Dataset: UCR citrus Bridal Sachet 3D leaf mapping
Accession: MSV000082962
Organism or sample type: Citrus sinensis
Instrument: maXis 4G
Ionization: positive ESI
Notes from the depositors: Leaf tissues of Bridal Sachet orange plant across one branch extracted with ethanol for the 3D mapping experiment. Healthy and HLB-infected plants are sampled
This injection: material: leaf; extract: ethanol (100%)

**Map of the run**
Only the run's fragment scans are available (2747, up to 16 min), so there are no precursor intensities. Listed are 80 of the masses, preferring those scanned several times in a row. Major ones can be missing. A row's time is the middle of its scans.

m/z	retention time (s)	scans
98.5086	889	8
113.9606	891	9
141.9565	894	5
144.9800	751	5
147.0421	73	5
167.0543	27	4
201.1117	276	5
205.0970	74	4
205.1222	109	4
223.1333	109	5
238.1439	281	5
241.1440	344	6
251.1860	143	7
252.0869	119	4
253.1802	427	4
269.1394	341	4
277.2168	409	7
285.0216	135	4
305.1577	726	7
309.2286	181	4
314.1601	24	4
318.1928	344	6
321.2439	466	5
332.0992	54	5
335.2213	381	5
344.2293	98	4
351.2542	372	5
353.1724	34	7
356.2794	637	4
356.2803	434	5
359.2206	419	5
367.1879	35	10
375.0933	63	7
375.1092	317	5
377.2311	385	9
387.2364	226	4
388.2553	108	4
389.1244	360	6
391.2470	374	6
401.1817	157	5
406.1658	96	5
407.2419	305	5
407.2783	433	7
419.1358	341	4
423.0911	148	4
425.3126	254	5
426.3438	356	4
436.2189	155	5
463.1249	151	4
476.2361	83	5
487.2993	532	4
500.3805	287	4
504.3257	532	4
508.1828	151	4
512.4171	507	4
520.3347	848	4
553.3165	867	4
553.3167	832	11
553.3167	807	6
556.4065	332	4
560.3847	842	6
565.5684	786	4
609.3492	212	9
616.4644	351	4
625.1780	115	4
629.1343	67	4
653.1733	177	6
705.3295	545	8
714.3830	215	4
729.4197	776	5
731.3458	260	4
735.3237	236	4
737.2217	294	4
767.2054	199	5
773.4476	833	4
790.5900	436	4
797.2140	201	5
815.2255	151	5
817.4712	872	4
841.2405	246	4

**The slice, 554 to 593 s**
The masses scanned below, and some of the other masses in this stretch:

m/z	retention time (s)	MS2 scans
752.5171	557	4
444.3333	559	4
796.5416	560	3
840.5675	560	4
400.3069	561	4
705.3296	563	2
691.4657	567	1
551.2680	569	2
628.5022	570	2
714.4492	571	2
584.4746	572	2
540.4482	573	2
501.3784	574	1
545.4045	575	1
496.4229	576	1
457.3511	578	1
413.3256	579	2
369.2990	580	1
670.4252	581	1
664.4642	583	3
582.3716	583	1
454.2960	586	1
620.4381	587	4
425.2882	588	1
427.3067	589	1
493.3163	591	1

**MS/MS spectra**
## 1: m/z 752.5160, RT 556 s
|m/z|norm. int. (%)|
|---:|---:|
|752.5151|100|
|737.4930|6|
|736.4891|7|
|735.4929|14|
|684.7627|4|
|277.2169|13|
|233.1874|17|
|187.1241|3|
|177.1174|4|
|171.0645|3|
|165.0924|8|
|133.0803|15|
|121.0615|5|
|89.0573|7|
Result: Ion formula probably C38H74NO13+. A better scan would help confirm this.

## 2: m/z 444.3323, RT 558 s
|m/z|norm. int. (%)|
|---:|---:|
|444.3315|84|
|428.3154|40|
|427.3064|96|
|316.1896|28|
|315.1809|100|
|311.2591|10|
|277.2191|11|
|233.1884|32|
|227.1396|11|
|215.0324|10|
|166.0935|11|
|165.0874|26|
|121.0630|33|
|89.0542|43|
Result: [M+NH4]+ of C24H42O6, probably CC(C)(C)CC(C)(C)c1ccc(OCCOCCOCCOCCOCCO)cc1. Likely class: Benzene and substituted derivatives. A better scan would help confirm this.
Candidates for C24H42O6 [M+NH4]+, with the chance of each: CC(C)(C)CC(C)(C)c1ccc(OCCOCCOCCOCCOCCO)cc1, p=72% | other, p=28%
Peaks: 233.1884 C16H25O+ | 315.1809 C16H27O6+ | 427.3064 C24H43O6+ | 444.3315 C24H46NO6+ precursor

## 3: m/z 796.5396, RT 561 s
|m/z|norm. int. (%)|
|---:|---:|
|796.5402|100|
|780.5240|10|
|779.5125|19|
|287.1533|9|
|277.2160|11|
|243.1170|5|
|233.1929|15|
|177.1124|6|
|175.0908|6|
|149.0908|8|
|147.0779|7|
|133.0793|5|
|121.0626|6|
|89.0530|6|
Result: Ion formula probably C40H78NO14+. A better scan would help confirm this.

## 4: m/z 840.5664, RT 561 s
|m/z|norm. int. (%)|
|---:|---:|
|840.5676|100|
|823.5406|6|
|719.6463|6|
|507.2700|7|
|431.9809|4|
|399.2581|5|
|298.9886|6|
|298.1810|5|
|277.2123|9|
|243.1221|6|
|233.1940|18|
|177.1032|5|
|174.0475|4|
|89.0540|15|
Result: Ion formula probably C42H82NO15+. A better scan would help confirm this.

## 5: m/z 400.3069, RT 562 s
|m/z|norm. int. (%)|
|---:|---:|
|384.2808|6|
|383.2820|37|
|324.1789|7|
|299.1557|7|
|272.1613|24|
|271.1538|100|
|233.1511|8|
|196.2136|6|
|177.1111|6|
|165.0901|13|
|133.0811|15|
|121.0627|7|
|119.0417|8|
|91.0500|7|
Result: Ion formula probably C22H42NO5+.
Peaks: 165.0901 C10H13O2+ | 271.1538 C14H23O5+

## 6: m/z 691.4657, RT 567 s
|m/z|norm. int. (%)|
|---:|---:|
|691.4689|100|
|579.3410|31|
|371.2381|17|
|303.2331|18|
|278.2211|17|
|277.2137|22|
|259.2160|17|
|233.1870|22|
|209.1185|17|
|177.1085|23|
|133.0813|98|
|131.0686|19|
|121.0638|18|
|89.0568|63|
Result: No formula scored well. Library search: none.

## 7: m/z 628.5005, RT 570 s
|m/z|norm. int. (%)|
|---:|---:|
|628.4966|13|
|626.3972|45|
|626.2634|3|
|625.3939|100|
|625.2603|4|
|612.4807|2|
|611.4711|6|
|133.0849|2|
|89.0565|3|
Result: Likely formula C32H66O10 ([M+NH4]+, ion C32H70NO10+). Much of the strong signal is not assigned to this ion.

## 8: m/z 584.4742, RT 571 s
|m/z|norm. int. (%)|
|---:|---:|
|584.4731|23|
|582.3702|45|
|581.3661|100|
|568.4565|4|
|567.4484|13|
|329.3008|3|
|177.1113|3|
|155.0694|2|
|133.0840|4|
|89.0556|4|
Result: Likely formula C30H62O9 ([M+NH4]+, ion C30H66NO9+). Much of the strong signal is not assigned to this ion.

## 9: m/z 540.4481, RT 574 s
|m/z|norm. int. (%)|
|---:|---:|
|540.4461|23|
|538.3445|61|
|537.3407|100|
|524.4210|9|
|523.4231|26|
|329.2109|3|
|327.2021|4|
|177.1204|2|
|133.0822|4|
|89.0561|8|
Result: Ion formula probably C28H62NO8+. Much of the strong signal is not assigned to this ion.

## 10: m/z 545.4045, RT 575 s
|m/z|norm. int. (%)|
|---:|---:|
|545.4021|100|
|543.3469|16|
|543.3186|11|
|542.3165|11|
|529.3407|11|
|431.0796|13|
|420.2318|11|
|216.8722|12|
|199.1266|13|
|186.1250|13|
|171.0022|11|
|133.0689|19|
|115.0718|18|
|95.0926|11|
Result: Ion formula probably C28H58NaO8+. This ion alone may not settle the call. Much of the strong signal is not assigned to this ion.

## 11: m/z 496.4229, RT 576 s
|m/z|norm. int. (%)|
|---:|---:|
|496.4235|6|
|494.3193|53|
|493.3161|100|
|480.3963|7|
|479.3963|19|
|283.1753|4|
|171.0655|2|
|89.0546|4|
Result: Likely formula C26H54O7 ([M+NH4]+, ion C26H58NO7+). Much of the strong signal is not assigned to this ion.

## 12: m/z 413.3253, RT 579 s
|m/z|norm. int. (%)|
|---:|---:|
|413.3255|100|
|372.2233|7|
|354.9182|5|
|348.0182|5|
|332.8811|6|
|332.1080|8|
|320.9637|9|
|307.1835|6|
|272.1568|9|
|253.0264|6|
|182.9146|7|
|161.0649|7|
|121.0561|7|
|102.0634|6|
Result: Ion formula probably C22H46NaO5+. This ion alone may not settle the call.

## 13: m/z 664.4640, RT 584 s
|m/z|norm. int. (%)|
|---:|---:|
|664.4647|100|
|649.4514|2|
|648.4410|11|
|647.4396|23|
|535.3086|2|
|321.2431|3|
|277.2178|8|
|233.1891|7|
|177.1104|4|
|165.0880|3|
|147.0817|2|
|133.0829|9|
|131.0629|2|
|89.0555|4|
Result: The ion is C34H66NO11+. A better scan would help confirm this.

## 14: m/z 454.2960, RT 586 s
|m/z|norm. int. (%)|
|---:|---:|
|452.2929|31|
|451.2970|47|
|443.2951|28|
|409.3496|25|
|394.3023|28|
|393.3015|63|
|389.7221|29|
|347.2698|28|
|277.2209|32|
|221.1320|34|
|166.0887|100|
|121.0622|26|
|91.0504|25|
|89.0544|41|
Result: Ion formula probably C28H40NO4+. Much of the strong signal is not assigned to this ion.

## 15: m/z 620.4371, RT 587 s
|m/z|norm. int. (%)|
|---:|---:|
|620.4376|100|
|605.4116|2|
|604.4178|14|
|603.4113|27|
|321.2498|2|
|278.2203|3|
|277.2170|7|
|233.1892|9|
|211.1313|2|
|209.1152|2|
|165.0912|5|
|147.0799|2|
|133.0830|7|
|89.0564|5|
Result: Tentatively Igepal CA, CC(C)(C)CC(C)(C)c1ccc(OCCOCCOCCOCCOCCOCCOCCOCCOCCO)cc1 (C32H58O10, [M+NH4]+). Likely class: Benzene and substituted derivatives.
Candidates for C32H58O10 [M+NH4]+, with the chance of each: Igepal CA, CC(C)(C)CC(C)(C)c1ccc(OCCOCCOCCOCCOCCOCCOCCOCCOCCO)cc1, p=57% | CCCCCCCCc1ccc(OCCOCCOCCOCCOCCOCCOCCOCCOCCO)cc1, p=13% | other, p=30%
Peaks: 147.0799 C10H11O+ | 165.0912 C10H13O2+ | 209.1152 C12H17O3+ | 211.1313 C12H19O3+ | 233.1892 C16H25O+ | 277.2170 C18H29O2+ | 603.4113 C32H59O10+ | 620.4376 C32H62NO10+ precursor

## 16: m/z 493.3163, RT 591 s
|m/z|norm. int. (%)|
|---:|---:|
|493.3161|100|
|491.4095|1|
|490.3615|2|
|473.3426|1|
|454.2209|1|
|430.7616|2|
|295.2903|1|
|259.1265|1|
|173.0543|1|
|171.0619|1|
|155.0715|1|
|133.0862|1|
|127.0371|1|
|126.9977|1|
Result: Small ions: 173.0543 C6H9N2O4+, 133.0862 C6H13O3+. No formula scored well. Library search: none.

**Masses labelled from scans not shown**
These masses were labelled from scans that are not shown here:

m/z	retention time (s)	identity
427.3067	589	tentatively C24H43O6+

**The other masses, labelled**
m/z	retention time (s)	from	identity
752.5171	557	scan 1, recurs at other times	tentatively C38H74NO13+ (perhaps background, or a peak's tail)
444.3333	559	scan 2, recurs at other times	likely CC(C)(C)CC(C)(C)c1ccc(OCCOCCOCCOCCOCCO)cc1, C24H42O6 [M+NH4]+, usually a lab contaminant (perhaps background, or a peak's tail)
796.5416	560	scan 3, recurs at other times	tentatively C40H78NO14+ (perhaps background, or a peak's tail)
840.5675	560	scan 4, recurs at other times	tentatively C42H82NO15+ (perhaps background, or a peak's tail)
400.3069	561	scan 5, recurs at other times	tentatively C22H42NO5+ (perhaps background, or a peak's tail)
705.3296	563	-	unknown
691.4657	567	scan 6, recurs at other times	unknown (perhaps background, or a peak's tail)
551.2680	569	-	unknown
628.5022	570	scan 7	probably C32H66O10 [M+NH4]+ (the spectrum may be mixed)
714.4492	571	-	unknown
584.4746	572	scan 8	probably C30H62O9 [M+NH4]+ (the spectrum may be mixed)
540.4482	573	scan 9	tentatively C28H62NO8+ (the spectrum may be mixed)
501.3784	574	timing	probably [M+Na]+ of the molecule that gives 496.4229 (C26H54O7)
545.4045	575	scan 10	tentatively C28H58NaO8+ (the spectrum may be mixed), in a PEG-type series, so probably a contaminant
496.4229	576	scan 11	probably C26H54O7 [M+NH4]+ (the spectrum may be mixed)
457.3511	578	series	likely a PEG-type polymer or detergent, one of a series 44.026 Da apart in neutral mass
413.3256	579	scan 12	tentatively C22H46NaO5+, in a PEG-type series, so probably a contaminant
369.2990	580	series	likely a PEG-type polymer or detergent, one of a series 44.026 Da apart in neutral mass
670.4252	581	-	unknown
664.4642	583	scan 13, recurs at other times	probably C34H66NO11+ (perhaps background, or a peak's tail)
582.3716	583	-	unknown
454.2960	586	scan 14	tentatively C28H40NO4+ (the spectrum may be mixed)
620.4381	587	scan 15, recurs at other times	tentatively Igepal CA, C32H58O10 [M+NH4]+, usually a lab contaminant (perhaps background, or a peak's tail)
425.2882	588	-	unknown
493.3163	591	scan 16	unknown

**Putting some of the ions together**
- At 576 s, 2 masses probably come from one molecule, C26H54O7: 496.4229 [M+NH4]+ and 501.3784 [M+Na]+.